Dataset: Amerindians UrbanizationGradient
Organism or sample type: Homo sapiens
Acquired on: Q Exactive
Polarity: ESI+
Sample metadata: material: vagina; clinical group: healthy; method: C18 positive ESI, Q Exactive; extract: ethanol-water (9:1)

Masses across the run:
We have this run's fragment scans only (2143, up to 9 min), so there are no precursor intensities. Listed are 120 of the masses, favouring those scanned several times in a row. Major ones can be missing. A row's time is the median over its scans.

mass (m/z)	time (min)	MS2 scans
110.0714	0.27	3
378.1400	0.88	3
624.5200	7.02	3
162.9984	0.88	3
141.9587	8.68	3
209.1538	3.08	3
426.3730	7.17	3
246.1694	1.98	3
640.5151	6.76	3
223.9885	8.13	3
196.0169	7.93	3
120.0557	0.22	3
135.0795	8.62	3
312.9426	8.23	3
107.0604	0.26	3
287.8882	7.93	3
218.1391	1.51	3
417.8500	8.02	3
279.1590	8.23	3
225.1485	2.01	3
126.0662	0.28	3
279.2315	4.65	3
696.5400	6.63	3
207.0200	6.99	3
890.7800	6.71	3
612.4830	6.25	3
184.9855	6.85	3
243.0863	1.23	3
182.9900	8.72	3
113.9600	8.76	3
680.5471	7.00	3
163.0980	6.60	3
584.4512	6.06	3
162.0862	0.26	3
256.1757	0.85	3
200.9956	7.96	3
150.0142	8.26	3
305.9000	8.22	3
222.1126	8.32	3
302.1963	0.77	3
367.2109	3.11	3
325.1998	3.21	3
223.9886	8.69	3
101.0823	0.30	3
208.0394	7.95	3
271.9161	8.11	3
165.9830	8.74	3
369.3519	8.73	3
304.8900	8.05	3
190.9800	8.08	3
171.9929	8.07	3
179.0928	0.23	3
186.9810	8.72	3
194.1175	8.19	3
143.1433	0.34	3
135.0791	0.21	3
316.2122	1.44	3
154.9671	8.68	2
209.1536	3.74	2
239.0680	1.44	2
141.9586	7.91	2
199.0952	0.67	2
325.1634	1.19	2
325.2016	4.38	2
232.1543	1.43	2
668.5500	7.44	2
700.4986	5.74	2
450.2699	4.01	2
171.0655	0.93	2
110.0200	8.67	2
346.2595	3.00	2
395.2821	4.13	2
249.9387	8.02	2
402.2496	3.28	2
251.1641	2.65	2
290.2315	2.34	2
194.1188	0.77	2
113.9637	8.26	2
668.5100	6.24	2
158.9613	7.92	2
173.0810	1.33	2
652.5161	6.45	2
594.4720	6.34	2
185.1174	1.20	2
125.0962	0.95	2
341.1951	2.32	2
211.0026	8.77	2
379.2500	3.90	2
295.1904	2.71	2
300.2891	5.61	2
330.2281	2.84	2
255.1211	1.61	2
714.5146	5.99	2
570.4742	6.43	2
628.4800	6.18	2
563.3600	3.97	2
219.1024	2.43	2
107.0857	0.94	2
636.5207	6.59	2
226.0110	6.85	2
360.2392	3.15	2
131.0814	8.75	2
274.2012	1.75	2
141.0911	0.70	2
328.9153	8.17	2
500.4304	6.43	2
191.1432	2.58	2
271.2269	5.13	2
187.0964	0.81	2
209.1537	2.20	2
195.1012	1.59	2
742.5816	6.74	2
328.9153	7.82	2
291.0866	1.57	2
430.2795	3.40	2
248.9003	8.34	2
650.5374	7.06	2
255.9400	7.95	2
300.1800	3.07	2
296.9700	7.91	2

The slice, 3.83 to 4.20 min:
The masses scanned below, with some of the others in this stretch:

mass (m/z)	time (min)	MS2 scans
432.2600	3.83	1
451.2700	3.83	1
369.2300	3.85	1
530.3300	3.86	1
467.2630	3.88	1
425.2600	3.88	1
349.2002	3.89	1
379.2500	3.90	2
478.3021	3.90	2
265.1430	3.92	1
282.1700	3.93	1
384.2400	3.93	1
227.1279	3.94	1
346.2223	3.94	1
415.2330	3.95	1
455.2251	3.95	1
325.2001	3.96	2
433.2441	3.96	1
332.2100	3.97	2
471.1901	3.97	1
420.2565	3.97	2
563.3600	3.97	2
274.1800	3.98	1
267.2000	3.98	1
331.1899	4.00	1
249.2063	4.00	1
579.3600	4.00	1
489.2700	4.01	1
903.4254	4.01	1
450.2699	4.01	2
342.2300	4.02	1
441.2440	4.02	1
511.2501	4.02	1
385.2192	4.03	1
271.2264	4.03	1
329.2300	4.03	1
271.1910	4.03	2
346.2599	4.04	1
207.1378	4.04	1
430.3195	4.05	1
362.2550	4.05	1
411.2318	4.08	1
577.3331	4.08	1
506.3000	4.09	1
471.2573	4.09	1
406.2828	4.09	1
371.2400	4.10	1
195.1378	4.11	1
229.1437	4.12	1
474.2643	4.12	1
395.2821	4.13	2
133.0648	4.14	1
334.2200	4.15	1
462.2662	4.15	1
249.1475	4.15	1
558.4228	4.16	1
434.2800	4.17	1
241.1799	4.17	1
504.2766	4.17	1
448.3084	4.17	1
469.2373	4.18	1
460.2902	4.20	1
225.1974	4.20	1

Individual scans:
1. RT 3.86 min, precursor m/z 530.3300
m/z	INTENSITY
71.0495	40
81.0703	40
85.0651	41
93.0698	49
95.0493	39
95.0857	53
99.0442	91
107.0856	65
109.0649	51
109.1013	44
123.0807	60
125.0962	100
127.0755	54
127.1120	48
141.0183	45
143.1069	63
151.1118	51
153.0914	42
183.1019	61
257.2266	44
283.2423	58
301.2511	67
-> Likely formula C27H44O9 ([M+NH4]+, ion C27H48NO9+). This scan alone may not settle the call.
Candidates for C27H44O9 [M+NH4]+, with the chance of each: Pregnanetriol 3a-O-b-glucuronide, CC(O)C1(O)CCC2C3CCC4CC(OC5OC(C(=O)O)C(O)C(O)C5O)CCC4(C)C3CCC21C (0.30); CC(O)C1CCC2C3CC(OC4OC(C(=O)O)C(O)C(O)C4O)C4CC(O)CCC4(C)C3CCC12C (0.06); CC(O)C1CCC2C3CC(O)C4CC(OC5OC(C(=O)O)C(O)C(O)C5O)CCC4(C)C3CCC12C (0.04); CC12CCC(O)CC1CCC1C2CCC2(C)C(C(CO)OC3OC(C(=O)O)C(O)C(O)C3O)CCC12 (0.03); something else (0.57)
Assigned peaks: 71.0495 C4H7O+; 81.0703 C6H9+; 85.0651 C5H9O+; 93.0698 C7H9+; 95.0493 C6H7O+; 95.0857 C7H11+; 99.0442 C5H7O2+; 107.0856 C8H11+; 109.0649 C7H9O+; 109.1013 C8H13+; 127.0755 C7H11O2+; 127.1120 C8H15O+; 141.0183 C6H5O4+; 143.1069 C8H15O2+; 151.1118 C10H15O+; 153.0914 C9H13O2+; 183.1019 C10H15O3+; 257.2266 C19H29+; 283.2423 C21H31+; 301.2511 C21H33O+

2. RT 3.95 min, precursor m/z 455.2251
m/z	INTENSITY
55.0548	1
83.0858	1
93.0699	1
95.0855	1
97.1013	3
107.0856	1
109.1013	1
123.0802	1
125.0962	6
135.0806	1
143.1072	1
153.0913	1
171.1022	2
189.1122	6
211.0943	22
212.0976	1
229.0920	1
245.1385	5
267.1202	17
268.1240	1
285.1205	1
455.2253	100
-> Ion formula probably C21H36NaO9+.
Assigned peaks: 83.0858 C6H11+; 97.1013 C7H13+; 107.0856 C8H11+; 171.1022 C9H15O3+; 189.1122 C9H17O4+; 211.0943 C9H16NaO4+; 245.1385 C12H21O5+; 267.1202 C12H20NaO5+; 455.2253 precursor

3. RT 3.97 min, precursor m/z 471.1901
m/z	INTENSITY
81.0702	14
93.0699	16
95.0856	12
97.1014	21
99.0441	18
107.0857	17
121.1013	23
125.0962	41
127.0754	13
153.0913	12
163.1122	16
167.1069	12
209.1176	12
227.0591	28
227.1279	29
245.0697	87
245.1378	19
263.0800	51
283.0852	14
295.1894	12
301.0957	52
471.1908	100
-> Low-mass fragments fit 163.1122 C11H15O+, 107.0857 C8H11+, 97.1014 C7H13+, 95.0856 C7H11+, 93.0699 C7H9+, 81.0702 C6H9+. No formula scored well. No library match.

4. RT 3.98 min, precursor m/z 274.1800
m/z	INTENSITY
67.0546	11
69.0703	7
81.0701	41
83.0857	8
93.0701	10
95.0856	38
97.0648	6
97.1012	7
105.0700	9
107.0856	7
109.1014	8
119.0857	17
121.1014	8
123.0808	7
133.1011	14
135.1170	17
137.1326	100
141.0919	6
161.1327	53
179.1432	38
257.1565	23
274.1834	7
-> Composition C17H24NO2+; not identified further.
Assigned peaks: 67.0546 C5H7+; 69.0703 C5H9+; 81.0701 C6H9+; 83.0857 C6H11+; 93.0701 C7H9+; 95.0856 C7H11+; 97.0648 C6H9O+; 97.1012 C7H13+; 105.0700 C8H9+; 107.0856 C8H11+; 109.1014 C8H13+; 119.0857 C9H11+; 135.1170 C10H15+; 137.1326 C10H17+; 141.0919 C8H13O2+; 161.1327 C12H17+; 179.1432 C12H19O+ (C5H5NO lost); 274.1834 precursor

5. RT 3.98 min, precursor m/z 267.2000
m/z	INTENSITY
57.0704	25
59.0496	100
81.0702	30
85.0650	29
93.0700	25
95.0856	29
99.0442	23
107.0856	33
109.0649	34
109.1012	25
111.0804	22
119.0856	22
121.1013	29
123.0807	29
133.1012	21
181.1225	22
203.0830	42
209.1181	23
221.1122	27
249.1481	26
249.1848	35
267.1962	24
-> Low-mass fragments fit 59.0496 C3H7O+, 57.0704 C4H9+. No formula scored well. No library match.

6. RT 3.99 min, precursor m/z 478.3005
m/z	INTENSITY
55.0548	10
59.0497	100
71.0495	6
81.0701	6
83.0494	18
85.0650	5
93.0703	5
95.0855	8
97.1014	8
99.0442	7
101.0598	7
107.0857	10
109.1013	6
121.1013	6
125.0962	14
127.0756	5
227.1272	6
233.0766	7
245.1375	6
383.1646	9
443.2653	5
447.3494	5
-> Likely formula C23H40O9 ([M+NH4]+, ion C23H44NO9+).
Assigned peaks: 55.0548 C4H7+; 59.0497 C3H7O+; 71.0495 C4H7O+; 81.0701 C6H9+; 83.0494 C5H7O+; 85.0650 C5H9O+; 93.0703 C7H9+; 95.0855 C7H11+; 97.1014 C7H13+; 99.0442 C5H7O2+; 101.0598 C5H9O2+; 107.0857 C8H11+; 109.1013 C8H13+; 127.0756 C7H11O2+; 227.1272 C12H19O4+; 245.1375 C12H21O5+; 443.2653 C23H39O8+ (H2O + NH3 lost)

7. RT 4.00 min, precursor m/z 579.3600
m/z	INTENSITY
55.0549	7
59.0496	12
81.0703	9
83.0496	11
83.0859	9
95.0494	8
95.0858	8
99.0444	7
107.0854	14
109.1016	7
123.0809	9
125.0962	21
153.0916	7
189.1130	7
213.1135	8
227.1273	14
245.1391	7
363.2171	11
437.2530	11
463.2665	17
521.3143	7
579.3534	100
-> Low-mass fragments fit 109.1016 C8H13+, 107.0854 C8H11+, 99.0444 C5H7O2+, 95.0858 C7H11+, 83.0859 C6H11+, 83.0496 C5H7O+, 81.0703 C6H9+, 59.0496 C3H7O+, 55.0549 C4H7+. No formula scored well. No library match.

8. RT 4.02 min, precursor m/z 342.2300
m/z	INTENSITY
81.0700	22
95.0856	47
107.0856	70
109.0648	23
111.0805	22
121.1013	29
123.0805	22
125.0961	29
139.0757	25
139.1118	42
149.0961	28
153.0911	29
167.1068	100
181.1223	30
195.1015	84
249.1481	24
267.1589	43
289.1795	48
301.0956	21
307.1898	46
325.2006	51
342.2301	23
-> Ion formula probably C18H32NO5+. This scan alone may not settle the call.
Assigned peaks: 81.0700 C6H9+; 95.0856 C7H11+; 107.0856 C8H11+; 109.0648 C7H9O+; 111.0805 C7H11O+; 139.0757 C8H11O2+; 139.1118 C9H15O+; 149.0961 C10H13O+; 153.0911 C9H13O2+; 167.1068 C10H15O2+; 181.1223 C11H17O2+; 195.1015 C11H15O3+; 249.1481 C15H21O3+; 267.1589 C15H23O4+ (C3H9NO lost); 289.1795 C18H25O3+ (2 H2O + NH3 lost); 307.1898 C18H27O4+ (H2O + NH3 lost); 325.2006 C18H29O5+ (NH3 lost); 342.2301 precursor

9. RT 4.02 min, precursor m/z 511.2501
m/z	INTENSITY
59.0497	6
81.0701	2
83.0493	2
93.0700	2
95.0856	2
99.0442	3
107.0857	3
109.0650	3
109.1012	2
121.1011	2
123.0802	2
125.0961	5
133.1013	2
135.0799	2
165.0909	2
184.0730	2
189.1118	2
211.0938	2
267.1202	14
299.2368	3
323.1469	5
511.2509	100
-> Ion formula probably C24H40NaO10+.
Assigned peaks: 59.0497 C3H7O+; 81.0701 C6H9+; 83.0493 C5H7O+; 93.0700 C7H9+; 95.0856 C7H11+; 99.0442 C5H7O2+; 107.0857 C8H11+; 109.0650 C7H9O+; 109.1012 C8H13+; 135.0799 C9H11O+; 165.0909 C10H13O2+; 189.1118 C9H17O4+; 211.0938 C9H16NaO4+; 267.1202 C12H20NaO5+; 299.2368 C21H31O+; 323.1469 C15H24NaO6+; 511.2509 precursor

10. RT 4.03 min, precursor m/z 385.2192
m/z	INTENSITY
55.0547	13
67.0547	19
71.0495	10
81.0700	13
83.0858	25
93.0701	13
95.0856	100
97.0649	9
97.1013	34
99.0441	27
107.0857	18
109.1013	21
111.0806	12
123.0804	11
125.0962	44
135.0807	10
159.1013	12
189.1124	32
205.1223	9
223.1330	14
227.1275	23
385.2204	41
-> Low-mass fragments fit 109.1013 C8H13+, 107.0857 C8H11+, 97.1013 C7H13+, 95.0856 C7H11+, 93.0701 C7H9+, 83.0858 C6H11+, 81.0700 C6H9+, 71.0495 C4H7O+, 67.0547 C5H7+, 55.0547 C4H7+. Ranked ion formulas (unconfirmed): C18H34NaO7+, score 0.12. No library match.

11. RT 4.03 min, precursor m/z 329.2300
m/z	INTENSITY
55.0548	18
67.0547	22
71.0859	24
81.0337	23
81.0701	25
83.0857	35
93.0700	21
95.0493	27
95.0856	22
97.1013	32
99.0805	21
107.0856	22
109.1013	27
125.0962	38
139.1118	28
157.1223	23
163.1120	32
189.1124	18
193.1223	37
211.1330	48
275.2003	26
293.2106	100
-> Likely formula C18H32O5 ([M+H]+, ion C18H33O5+).
Assigned peaks: 55.0548 C4H7+; 67.0547 C5H7+; 71.0859 C5H11+; 81.0337 C5H5O+; 81.0701 C6H9+; 83.0857 C6H11+; 93.0700 C7H9+; 95.0493 C6H7O+; 95.0856 C7H11+; 97.1013 C7H13+; 99.0805 C6H11O+; 107.0856 C8H11+; 109.1013 C8H13+; 139.1118 C9H15O+; 157.1223 C9H17O2+; 163.1120 C11H15O+; 189.1124 C9H17O4+; 211.1330 C12H19O3+; 275.2003 C18H27O2+ (3 H2O lost); 293.2106 C18H29O3+ (2 H2O lost)

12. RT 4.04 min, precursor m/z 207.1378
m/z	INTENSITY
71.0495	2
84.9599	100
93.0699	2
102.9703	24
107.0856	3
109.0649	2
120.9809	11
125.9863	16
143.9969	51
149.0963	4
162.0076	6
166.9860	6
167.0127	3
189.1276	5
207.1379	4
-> Composition C13H19O2+; not identified further. This scan alone may not settle the call. Much of the strong signal is not assigned to this ion.

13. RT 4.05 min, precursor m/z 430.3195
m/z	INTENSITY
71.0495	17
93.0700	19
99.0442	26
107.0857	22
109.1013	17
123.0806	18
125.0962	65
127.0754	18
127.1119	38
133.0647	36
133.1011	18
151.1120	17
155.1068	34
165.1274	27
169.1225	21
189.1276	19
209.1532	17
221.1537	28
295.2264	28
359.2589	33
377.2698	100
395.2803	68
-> Likely formula C23H40O6 ([M+NH4]+, ion C23H44NO6+).
Assigned peaks: 71.0495 C4H7O+; 93.0700 C7H9+; 99.0442 C5H7O2+; 107.0857 C8H11+; 109.1013 C8H13+; 127.0754 C7H11O2+; 127.1119 C8H15O+; 133.0647 C9H9O+; 151.1120 C10H15O+; 155.1068 C9H15O2+; 165.1274 C11H17O+; 169.1225 C10H17O2+; 189.1276 C13H17O+; 209.1532 C13H21O2+; 221.1537 C14H21O2+; 295.2264 C18H31O3+; 359.2589 C23H35O3+; 377.2698 C23H37O4+ (2 H2O + NH3 lost); 395.2803 C23H39O5+ (H2O + NH3 lost)

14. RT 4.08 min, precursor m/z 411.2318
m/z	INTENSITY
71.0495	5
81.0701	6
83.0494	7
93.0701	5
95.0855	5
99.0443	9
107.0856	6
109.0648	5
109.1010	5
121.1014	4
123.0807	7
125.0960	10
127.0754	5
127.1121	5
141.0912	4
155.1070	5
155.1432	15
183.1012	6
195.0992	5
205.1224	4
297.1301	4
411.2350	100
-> Low-mass fragments fit 109.1010 C8H13+, 107.0856 C8H11+, 95.0855 C7H11+, 93.0701 C7H9+, 81.0701 C6H9+, 71.0495 C4H7O+. Ranked ion formulas (unconfirmed): C21H35N2O4S+, score 0.21. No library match.

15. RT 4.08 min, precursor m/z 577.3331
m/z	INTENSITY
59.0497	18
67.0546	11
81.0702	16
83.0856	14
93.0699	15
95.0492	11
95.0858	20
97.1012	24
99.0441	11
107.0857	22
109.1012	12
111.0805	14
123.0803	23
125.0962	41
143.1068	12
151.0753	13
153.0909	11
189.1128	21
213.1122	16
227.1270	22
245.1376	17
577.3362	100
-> Likely formula C30H50O9 ([M+Na]+, ion C30H50NaO9+). This scan alone may not settle the call.
Candidates for C30H50O9 [M+Na]+, with the chance of each: CC(CCC(=O)OC1OC(CO)C(O)C(O)C1O)C1CCC2C3C(O)CC4CC(O)CCC4(C)C3CCC12C (0.08); deoxycholayl-24-galactoside, CC(CCC(=O)OC1OC(CO)C(O)C(O)C1O)C1CCC2C3CCC4CC(O)CCC4(C)C3CC(O)C12C (0.04); something else (0.88)
Assigned peaks: 59.0497 C3H7O+; 67.0546 C5H7+; 81.0702 C6H9+; 83.0856 C6H11+; 93.0699 C7H9+; 95.0492 C6H7O+; 95.0858 C7H11+; 97.1012 C7H13+; 99.0441 C5H7O2+; 107.0857 C8H11+; 109.1012 C8H13+; 111.0805 C7H11O+; 143.1068 C8H15O2+; 151.0753 C9H11O2+; 153.0909 C9H13O2+; 189.1128 C9H17O4+; 213.1122 C11H17O4+; 577.3362 precursor

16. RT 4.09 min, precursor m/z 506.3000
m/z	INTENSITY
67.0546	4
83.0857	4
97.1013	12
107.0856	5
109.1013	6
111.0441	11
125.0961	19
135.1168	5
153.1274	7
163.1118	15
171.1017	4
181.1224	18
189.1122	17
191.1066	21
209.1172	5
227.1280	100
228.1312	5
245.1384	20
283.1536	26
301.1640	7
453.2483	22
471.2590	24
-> Likely formula C24H40O10 ([M+NH4]+, ion C24H44NO10+).
Assigned peaks: 67.0546 C5H7+; 97.1013 C7H13+; 107.0856 C8H11+; 109.1013 C8H13+; 111.0441 C6H7O2+; 135.1168 C10H15+; 153.1274 C10H17O+; 163.1118 C11H15O+; 181.1224 C11H17O2+; 189.1122 C9H17O4+; 191.1066 C12H15O2+; 209.1172 C12H17O3+; 227.1280 C12H19O4+; 245.1384 C12H21O5+; 283.1536 C15H23O5+; 301.1640 C15H25O6+; 453.2483 C24H37O8+ (2 H2O + NH3 lost); 471.2590 C24H39O9+ (H2O + NH3 lost)

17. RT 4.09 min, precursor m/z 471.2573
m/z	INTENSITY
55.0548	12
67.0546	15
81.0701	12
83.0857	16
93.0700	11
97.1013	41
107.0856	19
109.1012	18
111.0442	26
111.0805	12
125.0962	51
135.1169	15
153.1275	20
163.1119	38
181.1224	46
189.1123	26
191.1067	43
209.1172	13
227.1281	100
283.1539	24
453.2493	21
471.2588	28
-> Ion formula probably C24H39O9+.
Assigned peaks: 55.0548 C4H7+; 67.0546 C5H7+; 81.0701 C6H9+; 83.0857 C6H11+; 93.0700 C7H9+; 97.1013 C7H13+; 107.0856 C8H11+; 109.1012 C8H13+; 111.0442 C6H7O2+; 111.0805 C7H11O+; 135.1169 C10H15+; 153.1275 C10H17O+; 163.1119 C11H15O+; 181.1224 C11H17O2+; 189.1123 C9H17O4+; 191.1067 C12H15O2+; 209.1172 C12H17O3+; 227.1281 C12H19O4+; 283.1539 C15H23O5+; 453.2493 C24H37O8+ (H2O lost); 471.2588 precursor

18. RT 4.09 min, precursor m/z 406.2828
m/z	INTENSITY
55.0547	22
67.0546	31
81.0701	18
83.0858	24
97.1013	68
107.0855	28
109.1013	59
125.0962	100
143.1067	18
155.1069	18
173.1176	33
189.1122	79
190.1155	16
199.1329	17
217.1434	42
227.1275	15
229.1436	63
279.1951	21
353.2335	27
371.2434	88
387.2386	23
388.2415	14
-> Low-mass fragments fit 109.1013 C8H13+, 107.0855 C8H11+, 97.1013 C7H13+, 83.0858 C6H11+, 81.0701 C6H9+, 67.0546 C5H7+, 55.0547 C4H7+. No formula scored well. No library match.

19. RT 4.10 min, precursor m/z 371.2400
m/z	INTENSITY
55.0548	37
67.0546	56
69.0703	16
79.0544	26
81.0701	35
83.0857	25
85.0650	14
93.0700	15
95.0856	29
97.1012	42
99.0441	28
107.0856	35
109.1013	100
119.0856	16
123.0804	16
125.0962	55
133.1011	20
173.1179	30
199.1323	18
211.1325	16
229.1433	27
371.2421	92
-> Likely formula C18H36O6 ([M+Na]+, ion C18H36NaO6+). Another ion of the same compound would help confirm this.
Assigned peaks: 55.0548 C4H7+; 67.0546 C5H7+; 69.0703 C5H9+; 79.0544 C6H7+; 81.0701 C6H9+; 83.0857 C6H11+; 85.0650 C5H9O+; 93.0700 C7H9+; 95.0856 C7H11+; 97.1012 C7H13+; 99.0441 C5H7O2+; 107.0856 C8H11+; 109.1013 C8H13+; 119.0856 C9H11+; 173.1179 C9H17O3+; 199.1323 C11H19O3+; 229.1433 C12H21O4+; 371.2421 precursor

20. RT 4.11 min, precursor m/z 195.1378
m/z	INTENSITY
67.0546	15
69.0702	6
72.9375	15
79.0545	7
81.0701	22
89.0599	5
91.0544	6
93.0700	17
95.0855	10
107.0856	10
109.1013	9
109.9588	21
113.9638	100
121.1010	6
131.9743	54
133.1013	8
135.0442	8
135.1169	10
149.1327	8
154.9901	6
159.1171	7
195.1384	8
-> Likely formula C12H18O2 ([M+H]+, ion C12H19O2+). Much of the strong signal is not assigned to this ion.

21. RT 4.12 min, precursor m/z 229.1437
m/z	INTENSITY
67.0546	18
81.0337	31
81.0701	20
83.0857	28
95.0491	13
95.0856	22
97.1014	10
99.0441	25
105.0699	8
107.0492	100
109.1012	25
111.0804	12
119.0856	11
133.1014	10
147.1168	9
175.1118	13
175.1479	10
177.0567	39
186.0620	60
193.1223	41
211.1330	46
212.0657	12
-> Likely formula C12H20O4 ([M+H]+, ion C12H21O4+).
Assigned peaks: 67.0546 C5H7+; 81.0337 C5H5O+; 81.0701 C6H9+; 83.0857 C6H11+; 95.0491 C6H7O+; 95.0856 C7H11+; 97.1014 C7H13+; 99.0441 C5H7O2+; 105.0699 C8H9+; 107.0492 C7H7O+; 109.1012 C8H13+; 111.0804 C7H11O+; 119.0856 C9H11+; 147.1168 C11H15+; 175.1118 C12H15O+ (3 H2O lost); 193.1223 C12H17O2+ (2 H2O lost); 211.1330 C12H19O3+ (H2O lost)

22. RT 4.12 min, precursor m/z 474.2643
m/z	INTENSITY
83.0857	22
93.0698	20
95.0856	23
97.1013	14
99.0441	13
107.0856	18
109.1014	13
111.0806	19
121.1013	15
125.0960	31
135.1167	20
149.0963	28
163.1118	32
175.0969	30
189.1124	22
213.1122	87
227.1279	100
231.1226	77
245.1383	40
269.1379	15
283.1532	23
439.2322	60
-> Low-mass fragments fit 135.1167 C10H15+, 109.1014 C8H13+, 107.0856 C8H11+, 97.1013 C7H13+, 95.0856 C7H11+, 93.0698 C7H9+, 83.0857 C6H11+. No formula scored well. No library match.

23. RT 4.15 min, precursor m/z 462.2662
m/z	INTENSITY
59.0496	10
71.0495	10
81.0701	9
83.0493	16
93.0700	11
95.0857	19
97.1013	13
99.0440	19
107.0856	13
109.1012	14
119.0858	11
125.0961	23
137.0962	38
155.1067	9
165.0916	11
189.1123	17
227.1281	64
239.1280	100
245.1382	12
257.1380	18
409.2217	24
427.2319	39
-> Low-mass fragments fit 119.0858 C9H11+, 109.1012 C8H13+, 107.0856 C8H11+, 97.1013 C7H13+, 95.0857 C7H11+, 93.0700 C7H9+, 81.0701 C6H9+, 71.0495 C4H7O+, 59.0496 C3H7O+. No formula scored well. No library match.

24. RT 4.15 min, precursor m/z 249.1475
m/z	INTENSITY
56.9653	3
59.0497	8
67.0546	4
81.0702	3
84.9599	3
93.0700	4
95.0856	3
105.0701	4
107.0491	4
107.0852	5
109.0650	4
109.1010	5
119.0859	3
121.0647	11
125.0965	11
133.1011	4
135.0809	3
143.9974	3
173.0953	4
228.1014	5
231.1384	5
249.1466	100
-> Ranked ion formulas (unconfirmed): C15H21O3+, score 0.78. Under C15H21O3+: peaks explained: 231.1384 C15H19O2+, 173.0953 C12H13O+, 135.0809 C9H11O+, 121.0647 C8H9O+, 119.0859 C9H11+, 109.1010 C8H13+, 109.0650 C7H9O+, 107.0852 C8H11+, 107.0491 C7H7O+, 105.0701 C8H9+, 95.0856 C7H11+, 93.0700 C7H9+, 81.0702 C6H9+, 67.0546 C5H7+, 59.0497 C3H7O+. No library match. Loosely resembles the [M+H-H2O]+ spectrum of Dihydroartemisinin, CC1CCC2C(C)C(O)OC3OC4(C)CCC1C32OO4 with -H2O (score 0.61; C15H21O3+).

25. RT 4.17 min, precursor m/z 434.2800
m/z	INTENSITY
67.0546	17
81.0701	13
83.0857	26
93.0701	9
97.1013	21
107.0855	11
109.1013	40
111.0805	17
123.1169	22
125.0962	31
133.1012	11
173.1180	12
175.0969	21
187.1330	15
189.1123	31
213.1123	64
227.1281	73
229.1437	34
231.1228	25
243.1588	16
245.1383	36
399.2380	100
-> Low-mass fragments fit 173.1180 C9H17O3+, 123.1169 C9H15+, 109.1013 C8H13+, 107.0855 C8H11+, 97.1013 C7H13+, 93.0701 C7H9+, 83.0857 C6H11+, 81.0701 C6H9+, 67.0546 C5H7+. No formula scored well. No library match.

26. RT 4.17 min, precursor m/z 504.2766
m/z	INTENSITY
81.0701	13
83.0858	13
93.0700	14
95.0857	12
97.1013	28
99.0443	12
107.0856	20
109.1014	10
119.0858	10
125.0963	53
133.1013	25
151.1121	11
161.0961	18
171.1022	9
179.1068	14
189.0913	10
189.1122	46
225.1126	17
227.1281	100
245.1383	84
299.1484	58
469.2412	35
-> Losses from the precursor: H2O + NH3 to 469.2412. Low-mass fragments fit 171.1022 C9H15O3+, 151.1121 C10H15O+, 119.0858 C9H11+, 109.1014 C8H13+, 107.0856 C8H11+, 97.1013 C7H13+, 95.0857 C7H11+, 93.0700 C7H9+, 83.0858 C6H11+, 81.0701 C6H9+. Ranked ion formulas (unconfirmed): C28H42NO5S+, score 0.35. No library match.

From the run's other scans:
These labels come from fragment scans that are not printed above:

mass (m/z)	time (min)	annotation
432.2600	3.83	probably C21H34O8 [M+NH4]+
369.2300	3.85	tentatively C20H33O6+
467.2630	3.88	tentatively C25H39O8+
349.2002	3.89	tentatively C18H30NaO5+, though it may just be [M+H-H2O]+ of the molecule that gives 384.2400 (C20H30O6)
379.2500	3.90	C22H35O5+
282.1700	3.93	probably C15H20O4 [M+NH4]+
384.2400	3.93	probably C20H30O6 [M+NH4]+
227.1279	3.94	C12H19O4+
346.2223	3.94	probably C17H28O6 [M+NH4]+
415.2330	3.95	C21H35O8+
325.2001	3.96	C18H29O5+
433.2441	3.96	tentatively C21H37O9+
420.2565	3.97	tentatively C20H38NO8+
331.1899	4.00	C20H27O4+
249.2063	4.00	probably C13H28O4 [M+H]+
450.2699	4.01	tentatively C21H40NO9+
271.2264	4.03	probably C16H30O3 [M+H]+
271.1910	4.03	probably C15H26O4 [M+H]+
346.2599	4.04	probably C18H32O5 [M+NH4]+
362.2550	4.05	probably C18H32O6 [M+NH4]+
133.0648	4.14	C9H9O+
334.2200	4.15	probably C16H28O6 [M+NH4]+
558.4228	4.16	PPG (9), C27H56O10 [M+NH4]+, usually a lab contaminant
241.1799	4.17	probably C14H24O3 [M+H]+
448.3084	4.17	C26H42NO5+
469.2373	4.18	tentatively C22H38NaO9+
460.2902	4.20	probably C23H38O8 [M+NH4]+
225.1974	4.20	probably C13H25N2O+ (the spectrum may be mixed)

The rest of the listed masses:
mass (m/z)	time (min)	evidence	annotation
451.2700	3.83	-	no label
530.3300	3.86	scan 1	probably C27H44O9 [M+NH4]+
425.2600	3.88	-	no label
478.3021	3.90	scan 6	probably C23H40O9 [M+NH4]+
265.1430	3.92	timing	probably [M+H]+ of the molecule that gives 282.1700 (C15H20O4)
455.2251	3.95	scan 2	tentatively C21H36NaO9+
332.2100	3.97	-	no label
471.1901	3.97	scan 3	no label
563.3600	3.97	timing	probably [2M+Na]+ of the molecule that gives 271.1910 (C15H26O4)
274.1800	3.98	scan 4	C17H24NO2+
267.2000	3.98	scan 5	no label
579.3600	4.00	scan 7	no label
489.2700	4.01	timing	probably [M+H]+ of the molecule that gives 506.3000 (C24H40O10)
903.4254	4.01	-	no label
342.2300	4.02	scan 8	tentatively C18H32NO5+
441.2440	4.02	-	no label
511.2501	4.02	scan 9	tentatively C24H40NaO10+
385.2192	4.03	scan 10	no label
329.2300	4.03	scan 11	probably C18H32O5 [M+H]+
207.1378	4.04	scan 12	probably C13H19O2+ (the spectrum may be mixed)
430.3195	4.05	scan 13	probably C23H40O6 [M+NH4]+
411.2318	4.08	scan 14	no label
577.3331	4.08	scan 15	probably C30H50O9 [M+Na]+
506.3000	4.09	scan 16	probably C24H40O10 [M+NH4]+
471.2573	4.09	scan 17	tentatively C24H39O9+
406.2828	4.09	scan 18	no label
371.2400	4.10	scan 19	probably C18H36O6 [M+Na]+
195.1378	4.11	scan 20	probably C12H18O2 [M+H]+ (the spectrum may be mixed)
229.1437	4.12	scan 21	probably C12H20O4 [M+H]+
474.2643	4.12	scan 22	no label
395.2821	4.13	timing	probably [M+H-H2O]+ of the molecule that gives 430.3195 (C23H40O6)
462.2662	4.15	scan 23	no label
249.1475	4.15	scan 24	no label
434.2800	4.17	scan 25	no label
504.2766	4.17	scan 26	no label

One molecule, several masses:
- At 3.93 min, 2 masses probably come from one molecule, C15H20O4: 282.1700 [M+NH4]+ and 265.1430 [M+H]+.
- At 4.03 min, 2 masses probably come from one molecule, C15H26O4: 271.1910 [M+H]+ and 563.3600 [2M+Na]+.
- At 4.05 min, 2 masses probably come from one molecule, C23H40O6: 430.3195 [M+NH4]+ and 395.2821 [M+H-H2O]+.
- At 4.09 min, 2 masses probably come from one molecule, C24H40O10: 506.3000 [M+NH4]+ and 489.2700 [M+H]+.